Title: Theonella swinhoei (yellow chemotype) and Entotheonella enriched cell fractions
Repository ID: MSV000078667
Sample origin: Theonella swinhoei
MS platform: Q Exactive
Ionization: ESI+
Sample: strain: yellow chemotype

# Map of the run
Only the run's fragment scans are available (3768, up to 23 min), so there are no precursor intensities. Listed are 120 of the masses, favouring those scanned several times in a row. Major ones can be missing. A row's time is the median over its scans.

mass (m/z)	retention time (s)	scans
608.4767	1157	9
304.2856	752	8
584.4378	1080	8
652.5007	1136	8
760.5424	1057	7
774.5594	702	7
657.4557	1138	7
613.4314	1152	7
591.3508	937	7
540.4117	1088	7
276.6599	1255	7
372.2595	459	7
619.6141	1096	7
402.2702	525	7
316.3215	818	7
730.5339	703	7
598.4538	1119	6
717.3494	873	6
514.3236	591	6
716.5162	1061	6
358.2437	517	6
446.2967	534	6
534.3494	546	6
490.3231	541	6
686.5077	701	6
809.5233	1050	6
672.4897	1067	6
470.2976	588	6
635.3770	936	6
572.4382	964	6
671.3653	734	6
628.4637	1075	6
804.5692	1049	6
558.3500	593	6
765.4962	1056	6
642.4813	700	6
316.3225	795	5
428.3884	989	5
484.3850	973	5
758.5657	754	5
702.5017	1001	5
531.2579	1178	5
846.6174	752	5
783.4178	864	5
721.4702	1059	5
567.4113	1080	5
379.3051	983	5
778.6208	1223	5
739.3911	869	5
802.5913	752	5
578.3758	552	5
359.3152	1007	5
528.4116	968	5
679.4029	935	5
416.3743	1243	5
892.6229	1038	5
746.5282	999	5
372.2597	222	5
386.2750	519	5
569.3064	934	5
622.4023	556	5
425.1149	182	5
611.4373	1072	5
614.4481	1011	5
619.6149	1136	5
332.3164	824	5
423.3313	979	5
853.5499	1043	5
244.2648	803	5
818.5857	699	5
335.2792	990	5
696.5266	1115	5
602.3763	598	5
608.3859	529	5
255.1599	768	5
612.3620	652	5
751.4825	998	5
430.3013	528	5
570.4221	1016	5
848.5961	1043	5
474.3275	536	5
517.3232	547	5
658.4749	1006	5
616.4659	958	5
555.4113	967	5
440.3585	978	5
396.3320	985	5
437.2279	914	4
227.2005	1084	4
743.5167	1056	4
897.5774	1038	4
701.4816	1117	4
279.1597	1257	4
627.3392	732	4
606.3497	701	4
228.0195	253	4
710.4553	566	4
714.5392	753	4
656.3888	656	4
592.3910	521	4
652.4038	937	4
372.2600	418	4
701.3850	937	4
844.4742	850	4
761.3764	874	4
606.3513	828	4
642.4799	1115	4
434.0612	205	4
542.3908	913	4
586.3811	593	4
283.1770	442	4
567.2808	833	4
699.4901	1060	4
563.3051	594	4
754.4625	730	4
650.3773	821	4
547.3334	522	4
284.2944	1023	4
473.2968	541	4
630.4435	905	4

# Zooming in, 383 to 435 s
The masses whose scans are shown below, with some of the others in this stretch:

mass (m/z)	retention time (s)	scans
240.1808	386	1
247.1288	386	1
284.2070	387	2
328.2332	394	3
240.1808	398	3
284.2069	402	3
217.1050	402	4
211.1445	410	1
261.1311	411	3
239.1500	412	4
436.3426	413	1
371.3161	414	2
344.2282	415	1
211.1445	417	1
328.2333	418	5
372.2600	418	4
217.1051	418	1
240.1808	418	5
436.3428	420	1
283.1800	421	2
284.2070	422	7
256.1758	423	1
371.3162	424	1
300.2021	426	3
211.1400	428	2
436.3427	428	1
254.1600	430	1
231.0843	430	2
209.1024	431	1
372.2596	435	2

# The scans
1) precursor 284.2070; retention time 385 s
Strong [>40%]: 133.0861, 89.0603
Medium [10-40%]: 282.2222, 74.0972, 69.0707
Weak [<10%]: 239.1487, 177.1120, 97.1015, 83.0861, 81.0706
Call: Tentative composition C12H30NO6+.
Peak assignments:
69.0707 C5H9+
81.0706 C6H9+
83.0861 C6H11+
89.0603 C4H9O2+
97.1015 C7H13+
239.1487 C10H23O6+ loss of C2H7N

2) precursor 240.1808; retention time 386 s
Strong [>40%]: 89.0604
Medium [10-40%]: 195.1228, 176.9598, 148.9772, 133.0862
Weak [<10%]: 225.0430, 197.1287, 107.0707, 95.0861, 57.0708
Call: [M+NH4]+ of C10H22O5, probably 3,6,9,12-Tetraoxatetradecan-1-ol, CCOCCOCCOCCOCCO. Class: Organooxygen compounds. This scan alone may not settle the call.
Possible structures for C10H22O5 [M+NH4]+ (probability):
3,6,9,12-Tetraoxatetradecan-1-ol, CCOCCOCCOCCOCCO, p=72%
something else, p=28%
Peak assignments:
57.0708 C4H9+
89.0604 C4H9O2+
95.0861 C7H11+
107.0707 C4H11O3+ (*OCCOCCO)
195.1228 C8H19O5+ loss of C2H7N

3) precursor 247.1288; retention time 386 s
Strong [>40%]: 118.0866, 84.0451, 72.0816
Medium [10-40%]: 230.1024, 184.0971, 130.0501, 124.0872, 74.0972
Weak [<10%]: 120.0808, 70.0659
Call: [M+H]+ of C10H18N2O5; best candidate, uncertain: gamma-glutamylvaline, CC(C)C(NC(=O)CCC(N)C(=O)O)C(=O)O. Class: Carboxylic acids and derivatives.
Possible structures for C10H18N2O5 [M+H]+ (probability):
gamma-glutamylvaline, CC(C)C(NC(=O)CCC(N)C(=O)O)C(=O)O, p=69%
2-amino-5-[[(1S)-1-carboxybutyl]amino]-5-oxopentanoic acid, CCCC(NC(=O)CCC(N)C(=O)O)C(=O)O, p=4%
something else, p=27%
Peak assignments:
70.0659 C4H8N+
72.0816 C4H10N+
74.0972 C4H12N+
84.0451 C4H6NO+
118.0866 C5H12NO2+
120.0808 C8H10N+
130.0501 C5H8NO3+
184.0971 C9H14NO3+ loss of CH5NO2
230.1024 C10H16NO5+ loss of NH3

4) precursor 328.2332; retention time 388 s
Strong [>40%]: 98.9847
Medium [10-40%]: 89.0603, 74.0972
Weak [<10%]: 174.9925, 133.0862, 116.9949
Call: Tentative composition C14H34NO7+. Much of the strong signal is not assigned to this ion.

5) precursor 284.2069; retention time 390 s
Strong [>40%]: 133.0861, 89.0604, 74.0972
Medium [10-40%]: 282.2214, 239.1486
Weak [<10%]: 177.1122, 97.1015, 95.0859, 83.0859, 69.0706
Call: Tentative composition C12H30NO6+.
Peak assignments:
69.0706 C5H9+
83.0859 C6H11+
89.0604 C4H9O2+
95.0859 C7H11+
97.1015 C7H13+
239.1486 C10H23O6+ loss of C2H7N

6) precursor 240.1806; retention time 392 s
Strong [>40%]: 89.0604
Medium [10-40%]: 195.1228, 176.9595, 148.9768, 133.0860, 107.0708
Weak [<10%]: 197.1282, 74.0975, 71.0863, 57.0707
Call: [M+NH4]+ of C10H22O5; best candidate, uncertain: 3,6,9,12-Tetraoxatetradecan-1-ol, CCOCCOCCOCCOCCO. Class: Organooxygen compounds.
Possible structures for C10H22O5 [M+NH4]+ (probability):
3,6,9,12-Tetraoxatetradecan-1-ol, CCOCCOCCOCCOCCO, p=54%
something else, p=46%
Peak assignments:
57.0707 C4H9+
71.0863 C5H11+
89.0604 C4H9O2+
107.0708 C4H11O3+
195.1228 C8H19O5+ loss of C2H7N

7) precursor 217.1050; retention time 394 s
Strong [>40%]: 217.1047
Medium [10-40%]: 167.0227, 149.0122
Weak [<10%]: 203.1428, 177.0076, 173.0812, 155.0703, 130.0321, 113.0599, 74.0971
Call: Fragments with one fitting formula: 74.0971 C4H12N+.

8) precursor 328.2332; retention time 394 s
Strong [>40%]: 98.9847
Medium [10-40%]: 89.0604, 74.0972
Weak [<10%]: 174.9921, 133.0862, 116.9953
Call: Tentative composition C14H34NO7+. Much of the strong signal is not assigned to this ion.

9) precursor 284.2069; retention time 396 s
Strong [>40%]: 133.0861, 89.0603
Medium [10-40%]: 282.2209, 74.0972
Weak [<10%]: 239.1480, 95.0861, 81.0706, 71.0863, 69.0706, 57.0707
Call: Tentative composition C12H30NO6+.
Peak assignments:
57.0707 C4H9+
69.0706 C5H9+
71.0863 C5H11+
81.0706 C6H9+
89.0603 C4H9O2+
95.0861 C7H11+

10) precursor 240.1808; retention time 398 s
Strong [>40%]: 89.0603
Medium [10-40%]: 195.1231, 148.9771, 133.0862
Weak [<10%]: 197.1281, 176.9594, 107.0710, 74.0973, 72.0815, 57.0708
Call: [M+NH4]+ of C10H22O5; best candidate, uncertain: 3,6,9,12-Tetraoxatetradecan-1-ol, CCOCCOCCOCCOCCO. Class: Organooxygen compounds.
Possible structures for C10H22O5 [M+NH4]+ (probability):
3,6,9,12-Tetraoxatetradecan-1-ol, CCOCCOCCOCCOCCO, p=55%
something else, p=45%
Peak assignments:
57.0708 C4H9+
89.0603 C4H9O2+
107.0710 C4H11O3+
195.1231 C8H19O5+ loss of C2H7N

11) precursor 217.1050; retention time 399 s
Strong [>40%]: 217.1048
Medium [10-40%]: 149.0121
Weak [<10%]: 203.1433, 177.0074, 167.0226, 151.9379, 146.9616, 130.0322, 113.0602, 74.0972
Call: Fragments with one fitting formula: 74.0972 C4H12N+.

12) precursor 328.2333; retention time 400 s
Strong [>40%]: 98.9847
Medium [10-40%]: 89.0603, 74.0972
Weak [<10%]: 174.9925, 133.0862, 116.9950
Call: Tentative composition C14H34NO7+. Much of the strong signal is not assigned to this ion.

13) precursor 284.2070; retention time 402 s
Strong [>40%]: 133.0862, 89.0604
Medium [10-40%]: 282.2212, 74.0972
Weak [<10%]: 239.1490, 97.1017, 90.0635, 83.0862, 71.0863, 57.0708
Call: Tentative composition C12H30NO6+.
Peak assignments:
57.0708 C4H9+
71.0863 C5H11+
83.0862 C6H11+
89.0604 C4H9O2+
97.1017 C7H13+
239.1490 C10H23O6+ loss of C2H7N

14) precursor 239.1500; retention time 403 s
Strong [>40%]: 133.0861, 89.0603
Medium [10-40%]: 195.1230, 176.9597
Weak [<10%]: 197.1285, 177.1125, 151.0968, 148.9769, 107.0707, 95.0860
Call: Likely formula C10H22O6 ([M+H]+, ion C10H23O6+).
Possible structures for C10H22O6 [M+H]+ (probability):
pentaethylene glycol, OCCOCCOCCOCCOCCO, p=41%
something else, p=59%
Peak assignments:
89.0603 C4H9O2+
95.0860 C7H11+
107.0707 C4H11O3+
151.0968 C6H15O4+ loss of C4H8O2
177.1125 C8H17O4+ loss of C2H6O2
195.1230 C8H19O5+ loss of C2H4O

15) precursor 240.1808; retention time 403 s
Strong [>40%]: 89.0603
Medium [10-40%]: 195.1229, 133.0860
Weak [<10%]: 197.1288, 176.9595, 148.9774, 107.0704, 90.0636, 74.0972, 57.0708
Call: [M+NH4]+ of C10H22O5; best candidate, uncertain: 3,6,9,12-Tetraoxatetradecan-1-ol, CCOCCOCCOCCOCCO. Class: Organooxygen compounds.
Possible structures for C10H22O5 [M+NH4]+ (probability):
3,6,9,12-Tetraoxatetradecan-1-ol, CCOCCOCCOCCOCCO, p=56%
something else, p=44%
Peak assignments:
57.0708 C4H9+
89.0603 C4H9O2+
107.0704 C4H11O3+
195.1229 C8H19O5+ loss of C2H7N

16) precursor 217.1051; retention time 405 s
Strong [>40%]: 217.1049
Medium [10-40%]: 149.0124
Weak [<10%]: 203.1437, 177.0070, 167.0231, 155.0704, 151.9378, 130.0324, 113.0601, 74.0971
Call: Fragments with one fitting formula: 74.0971 C4H12N+.

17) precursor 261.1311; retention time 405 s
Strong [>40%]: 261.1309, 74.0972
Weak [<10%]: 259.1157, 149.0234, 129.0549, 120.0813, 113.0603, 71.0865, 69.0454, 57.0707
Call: Elutes with scan 14, and the two masses fit one molecule, C10H22O6, as [M+H]+ there and [M+Na]+ here. Without that clue: Fragments with one fitting formula: 120.0813 C8H10N+, 74.0972 C4H12N+, 57.0707 C4H9+. Often a marker: 120.0813 (phenylalanine immonium); isomers are possible.

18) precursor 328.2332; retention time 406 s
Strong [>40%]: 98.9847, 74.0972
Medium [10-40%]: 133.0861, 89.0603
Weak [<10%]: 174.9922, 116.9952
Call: Tentative composition C14H34NO7+. Much of the strong signal is not assigned to this ion.

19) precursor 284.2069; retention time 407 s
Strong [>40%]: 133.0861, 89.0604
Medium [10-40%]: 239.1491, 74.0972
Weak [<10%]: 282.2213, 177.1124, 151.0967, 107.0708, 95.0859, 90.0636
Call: Tentative composition C12H30NO6+.
Peak assignments:
89.0604 C4H9O2+
107.0708 C4H11O3+
151.0967 C6H15O4+
239.1491 C10H23O6+ loss of C2H7N

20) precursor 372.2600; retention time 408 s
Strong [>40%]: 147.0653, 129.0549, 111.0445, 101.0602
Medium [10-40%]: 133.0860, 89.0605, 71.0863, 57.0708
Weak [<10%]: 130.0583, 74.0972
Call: Tentative composition C16H38NO8+. This spectrum alone may not be enough to confirm it.
Possible structures for C16H34O8 [M+NH4]+ (probability):
CCOCCOCCOCCOCCOCCOCCOCCO, p=38%
something else, p=62%
Peak assignments:
57.0708 C4H9+
71.0863 C5H11+
89.0605 C4H9O2+
101.0602 C5H9O2+
111.0445 C6H7O2+
129.0549 C6H9O3+
147.0653 C6H11O4+

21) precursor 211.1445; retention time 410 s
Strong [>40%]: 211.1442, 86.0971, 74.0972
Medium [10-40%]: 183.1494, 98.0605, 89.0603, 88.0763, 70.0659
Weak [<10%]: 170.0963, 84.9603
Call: Likely formula C11H18N2O2 ([M+H]+, ion C11H19N2O2+). Class: Carboxylic acids and derivatives.
Possible structures for C11H18N2O2 [M+H]+ (probability):
Cyclo(proline-leucine), CC(C)CC1NC(=O)C2CCCN2C1=O, p=17%
something else, p=83%
Peak assignments:
70.0659 C4H8N+
74.0972 C4H12N+
86.0971 C5H12N+
88.0763 C4H10NO+
98.0605 C5H8NO+
183.1494 C10H19N2O+ loss of CO
211.1442 C11H19N2O2+ precursor

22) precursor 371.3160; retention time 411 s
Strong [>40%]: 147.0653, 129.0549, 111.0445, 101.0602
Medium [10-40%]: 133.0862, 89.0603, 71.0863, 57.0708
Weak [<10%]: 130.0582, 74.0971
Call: Tentative: Di(2-ethylhexyl) adipate (C22H42O4, [M+H]+), CCCCC(CC)COC(=O)CCCCC(=O)OCC(CC)CCCC, or a close isomer. Class: Fatty Acyls.
Peak assignments:
57.0708 C4H9+
71.0863 C5H11+
101.0602 C5H9O2+
111.0445 C6H7O2+
129.0549 C6H9O3+
147.0653 C6H11O4+

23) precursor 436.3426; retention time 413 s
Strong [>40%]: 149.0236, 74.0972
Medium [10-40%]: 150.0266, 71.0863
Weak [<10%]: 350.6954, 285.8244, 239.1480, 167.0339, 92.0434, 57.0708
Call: The ion is C26H46NO4+. Class: Benzene and substituted derivatives.
Peak assignments:
57.0708 C4H9+
71.0863 C5H11+
149.0236 C8H5O3+
167.0339 C8H7O4+

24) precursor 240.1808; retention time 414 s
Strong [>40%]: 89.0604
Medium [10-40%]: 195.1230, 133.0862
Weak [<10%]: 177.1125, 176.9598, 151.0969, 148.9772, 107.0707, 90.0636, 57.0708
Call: [M+NH4]+ of C10H22O5; best candidate, uncertain: 3,6,9,12-Tetraoxatetradecan-1-ol, CCOCCOCCOCCOCCO. Class: Organooxygen compounds.
Possible structures for C10H22O5 [M+NH4]+ (probability):
3,6,9,12-Tetraoxatetradecan-1-ol, CCOCCOCCOCCOCCO, p=58%
something else, p=42%
Peak assignments:
89.0604 C4H9O2+
107.0707 C4H11O3+
151.0969 C6H15O4+ loss of C4H11NO
177.1125 C8H17O4+
195.1230 C8H19O5+ loss of C2H7N

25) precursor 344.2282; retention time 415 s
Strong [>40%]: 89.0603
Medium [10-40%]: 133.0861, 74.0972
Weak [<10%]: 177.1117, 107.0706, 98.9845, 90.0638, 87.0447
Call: [M+NH4]+ of C14H30O8: heptaethylene glycol, OCCOCCOCCOCCOCCOCCOCCO, or an isomer much like it. Class: Organooxygen compounds.
Possible structures for C14H30O8 [M+NH4]+ (probability):
heptaethylene glycol, OCCOCCOCCOCCOCCOCCOCCO, p=46%
something else, p=54%
Peak assignments:
87.0447 C4H7O2+
89.0603 C4H9O2+
107.0706 C4H11O3+

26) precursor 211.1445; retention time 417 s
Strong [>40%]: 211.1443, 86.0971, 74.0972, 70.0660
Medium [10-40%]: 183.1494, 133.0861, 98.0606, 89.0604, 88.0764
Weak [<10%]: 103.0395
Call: Likely formula C11H18N2O2 ([M+H]+, ion C11H19N2O2+). Class: Carboxylic acids and derivatives.
Possible structures for C11H18N2O2 [M+H]+ (probability):
Cyclo(proline-leucine), CC(C)CC1NC(=O)C2CCCN2C1=O, p=17%
something else, p=83%
Peak assignments:
70.0660 C4H8N+
74.0972 C4H12N+
86.0971 C5H12N+
88.0764 C4H10NO+
98.0606 C5H8NO+
183.1494 C10H19N2O+ loss of CO
211.1443 C11H19N2O2+ precursor

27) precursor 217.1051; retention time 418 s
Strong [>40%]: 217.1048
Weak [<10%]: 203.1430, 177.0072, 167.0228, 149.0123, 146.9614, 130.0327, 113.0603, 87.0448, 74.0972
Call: Fragments with one fitting formula: 74.0972 C4H12N+.

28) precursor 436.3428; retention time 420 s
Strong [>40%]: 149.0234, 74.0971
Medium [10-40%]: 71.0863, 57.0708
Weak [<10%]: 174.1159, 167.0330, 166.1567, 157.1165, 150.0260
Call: The ion is C26H46NO4+. Class: Benzene and substituted derivatives.
Peak assignments:
57.0708 C4H9+
71.0863 C5H11+
149.0234 C8H5O3+

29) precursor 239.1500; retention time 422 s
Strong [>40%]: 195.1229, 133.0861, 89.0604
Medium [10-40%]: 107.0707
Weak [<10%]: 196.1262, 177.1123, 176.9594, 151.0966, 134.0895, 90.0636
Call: The ion is C10H23O6+. Class: Organooxygen compounds. Possibly formed in the source.
Peak assignments:
89.0604 C4H9O2+
107.0707 C4H11O3+
151.0966 C6H15O4+ loss of C4H8O2
177.1123 C8H17O4+ loss of C2H6O2
195.1229 C8H19O5+ loss of C2H4O

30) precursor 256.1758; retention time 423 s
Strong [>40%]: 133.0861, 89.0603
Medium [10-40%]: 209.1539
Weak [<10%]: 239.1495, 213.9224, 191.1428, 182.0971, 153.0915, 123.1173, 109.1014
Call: The ion is C10H26NO6+.
Possible structures for C10H22O6 [M+NH4]+ (probability):
pentaethylene glycol, OCCOCCOCCOCCOCCO, p=31%
something else, p=69%
Peak assignments:
89.0603 C4H9O2+
109.1014 C8H13+
123.1173 C9H15+
153.0915 C9H13O2+
239.1495 C10H23O6+ loss of NH3

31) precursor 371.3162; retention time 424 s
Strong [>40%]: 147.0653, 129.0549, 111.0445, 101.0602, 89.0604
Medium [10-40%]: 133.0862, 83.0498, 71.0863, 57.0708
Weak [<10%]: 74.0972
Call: Level 3: C22H42O4 | [M+H]+ | Di(2-ethylhexyl) adipate or isomer | CCCCC(CC)COC(=O)CCCCC(=O)OCC(CC)CCCC. Compound class: Fatty Acyls.
Peak assignments:
57.0708 C4H9+
71.0863 C5H11+
83.0498 C5H7O+
101.0602 C5H9O2+
111.0445 C6H7O2+
129.0549 C6H9O3+
147.0653 C6H11O4+

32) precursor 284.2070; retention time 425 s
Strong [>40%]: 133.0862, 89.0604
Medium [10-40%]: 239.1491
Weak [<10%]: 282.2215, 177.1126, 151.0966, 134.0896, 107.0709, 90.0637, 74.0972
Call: Likely formula C12H26O6 ([M+NH4]+, ion C12H30NO6+). Class: Organooxygen compounds.
Possible structures for C12H26O6 [M+NH4]+ (probability):
3,6,9,12,15-Pentaoxaheptadecan-1-ol, CCOCCOCCOCCOCCOCCO, p=54%
something else, p=46%
Peak assignments:
89.0604 C4H9O2+
151.0966 C6H15O4+
239.1491 C10H23O6+ loss of C2H7N

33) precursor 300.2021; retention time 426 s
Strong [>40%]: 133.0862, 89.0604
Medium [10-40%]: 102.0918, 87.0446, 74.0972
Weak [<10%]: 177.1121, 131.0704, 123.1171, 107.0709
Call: The ion is C12H30NO7+.
Peak assignments:
87.0446 C4H7O2+
89.0604 C4H9O2+
107.0709 C4H11O3+
123.1171 C9H15+
131.0704 C6H11O3+

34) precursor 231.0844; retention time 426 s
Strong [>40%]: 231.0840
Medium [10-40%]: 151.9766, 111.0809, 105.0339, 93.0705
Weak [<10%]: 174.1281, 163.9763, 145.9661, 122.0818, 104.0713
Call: Fragments with one fitting formula: 122.0818 C4H12NO3+, 93.0705 C7H9+.

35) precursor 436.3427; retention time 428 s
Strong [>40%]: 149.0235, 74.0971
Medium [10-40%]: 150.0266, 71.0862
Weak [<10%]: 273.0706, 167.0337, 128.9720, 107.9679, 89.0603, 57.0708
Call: The ion is C26H46NO4+. Class: Benzene and substituted derivatives.
Peak assignments:
57.0708 C4H9+
71.0862 C5H11+
149.0235 C8H5O3+
167.0337 C8H7O4+

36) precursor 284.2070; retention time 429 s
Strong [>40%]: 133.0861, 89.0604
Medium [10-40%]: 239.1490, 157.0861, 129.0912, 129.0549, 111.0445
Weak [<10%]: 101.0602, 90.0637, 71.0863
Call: Likely formula C12H26O6 ([M+NH4]+, ion C12H30NO6+). Class: Organooxygen compounds. This scan alone may not settle the call.
Possible structures for C12H26O6 [M+NH4]+ (probability):
3,6,9,12,15-Pentaoxaheptadecan-1-ol, CCOCCOCCOCCOCCOCCO, p=49%
something else, p=51%
Peak assignments:
71.0863 C5H11+
89.0604 C4H9O2+
101.0602 C5H9O2+
111.0445 C6H7O2+
129.0549 C6H9O3+
129.0912 C7H13O2+
239.1490 C10H23O6+ loss of C2H7N

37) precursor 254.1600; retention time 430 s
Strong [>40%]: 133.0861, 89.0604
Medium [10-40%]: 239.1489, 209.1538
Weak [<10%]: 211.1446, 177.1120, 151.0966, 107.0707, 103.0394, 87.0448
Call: Tentative composition C10H24NO6+.
Peak assignments:
87.0448 C4H7O2+
89.0604 C4H9O2+
103.0394 C4H7O3+
107.0707 C4H11O3+
151.0966 C6H15O4+
177.1120 C8H17O4+ loss of C2H7NO2

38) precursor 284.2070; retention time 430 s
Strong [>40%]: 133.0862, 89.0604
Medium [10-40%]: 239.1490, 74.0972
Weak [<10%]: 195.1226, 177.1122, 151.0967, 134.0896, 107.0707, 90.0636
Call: Likely formula C12H26O6 ([M+NH4]+, ion C12H30NO6+). Class: Organooxygen compounds.
Possible structures for C12H26O6 [M+NH4]+ (probability):
3,6,9,12,15-Pentaoxaheptadecan-1-ol, CCOCCOCCOCCOCCOCCO, p=54%
something else, p=46%
Peak assignments:
89.0604 C4H9O2+
239.1490 C10H23O6+ loss of C2H7N

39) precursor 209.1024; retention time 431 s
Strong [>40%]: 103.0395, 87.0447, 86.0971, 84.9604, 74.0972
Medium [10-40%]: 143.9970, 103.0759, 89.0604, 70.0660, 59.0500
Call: Fragments with one fitting formula: 103.0759 C5H11O2+, 103.0395 C4H7O3+, 89.0604 C4H9O2+, 87.0447 C4H7O2+, 86.0971 C5H12N+, 74.0972 C4H12N+, 70.0660 C4H8N+, 59.0500 C3H7O+. Often a marker: 89.0604 (polyethylene glycol unit), 86.0971 (leucine or isoleucine immonium), 70.0660 (proline immonium); isomers are possible.

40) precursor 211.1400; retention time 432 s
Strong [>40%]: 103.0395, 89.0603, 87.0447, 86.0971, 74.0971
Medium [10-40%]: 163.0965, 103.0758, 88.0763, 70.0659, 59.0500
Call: Candidate ion formulas, none certain: C6H19N4O4+, score 0.36.

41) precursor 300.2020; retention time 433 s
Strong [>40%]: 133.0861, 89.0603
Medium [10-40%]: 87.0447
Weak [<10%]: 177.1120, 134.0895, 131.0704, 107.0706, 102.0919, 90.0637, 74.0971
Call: The ion is C12H30NO7+. Class: Organooxygen compounds.
Peak assignments:
87.0447 C4H7O2+
89.0603 C4H9O2+
107.0706 C4H11O3+
131.0704 C6H11O3+

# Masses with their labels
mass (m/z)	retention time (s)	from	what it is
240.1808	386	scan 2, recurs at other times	likely 3,6,9,12-Tetraoxatetradecan-1-ol, C10H22O5 [M+NH4]+, usually a lab contaminant (perhaps background, or a peak's tail)
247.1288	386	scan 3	tentatively gamma-glutamylvaline, C10H18N2O5 [M+H]+
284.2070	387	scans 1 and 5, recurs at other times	tentatively C12H30NO6+ (perhaps background, or a peak's tail)
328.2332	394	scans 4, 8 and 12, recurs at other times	tentatively C14H34NO7+ (the spectrum may be mixed) (perhaps background, or a peak's tail)
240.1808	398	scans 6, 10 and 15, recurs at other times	tentatively 3,6,9,12-Tetraoxatetradecan-1-ol, C10H22O5 [M+NH4]+, usually a lab contaminant (perhaps background, or a peak's tail)
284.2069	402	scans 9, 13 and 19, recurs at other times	tentatively C12H30NO6+ (perhaps background, or a peak's tail)
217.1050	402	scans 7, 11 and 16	unknown
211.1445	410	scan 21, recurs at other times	probably C11H18N2O2 [M+H]+ (perhaps background, or a peak's tail)
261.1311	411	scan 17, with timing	probably [M+Na]+ of the molecule that gives 239.1500 (C10H22O6)
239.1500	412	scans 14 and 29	probably C10H22O6 [M+H]+
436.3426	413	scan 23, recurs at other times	C26H46NO4+ (perhaps background, or a peak's tail)
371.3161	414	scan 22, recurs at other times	tentatively Di(2-ethylhexyl) adipate or an isomer, C22H42O4 [M+H]+, usually a lab contaminant (perhaps background, or a peak's tail)
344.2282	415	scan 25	heptaethylene glycol or an isomer, C14H30O8 [M+NH4]+, usually a lab contaminant
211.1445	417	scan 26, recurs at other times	probably C11H18N2O2 [M+H]+ (perhaps background, or a peak's tail)
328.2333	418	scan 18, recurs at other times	tentatively C14H34NO7+ (the spectrum may be mixed) (perhaps background, or a peak's tail)
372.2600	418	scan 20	tentatively C16H38NO8+
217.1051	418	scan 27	unknown
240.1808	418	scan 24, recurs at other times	tentatively 3,6,9,12-Tetraoxatetradecan-1-ol, C10H22O5 [M+NH4]+, usually a lab contaminant (perhaps background, or a peak's tail)
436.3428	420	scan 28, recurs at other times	C26H46NO4+ (perhaps background, or a peak's tail)
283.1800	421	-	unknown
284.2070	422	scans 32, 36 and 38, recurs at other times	probably C12H26O6 [M+NH4]+ (perhaps background, or a peak's tail)
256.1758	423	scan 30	C10H26NO6+, in a PEG-type series, so probably a contaminant
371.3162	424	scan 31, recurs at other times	tentatively Di(2-ethylhexyl) adipate or an isomer, C22H42O4 [M+H]+, usually a lab contaminant (perhaps background, or a peak's tail)
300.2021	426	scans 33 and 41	C12H30NO7+, in a PEG-type series, so probably a contaminant
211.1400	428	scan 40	unknown
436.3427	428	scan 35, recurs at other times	C26H46NO4+ (perhaps background, or a peak's tail)
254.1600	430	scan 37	tentatively C10H24NO6+
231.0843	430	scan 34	unknown
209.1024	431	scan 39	unknown
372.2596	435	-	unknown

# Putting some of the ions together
- At 412 s, 2 masses probably come from one molecule, C10H22O6: 239.1500 [M+H]+ and 261.1311 [M+Na]+.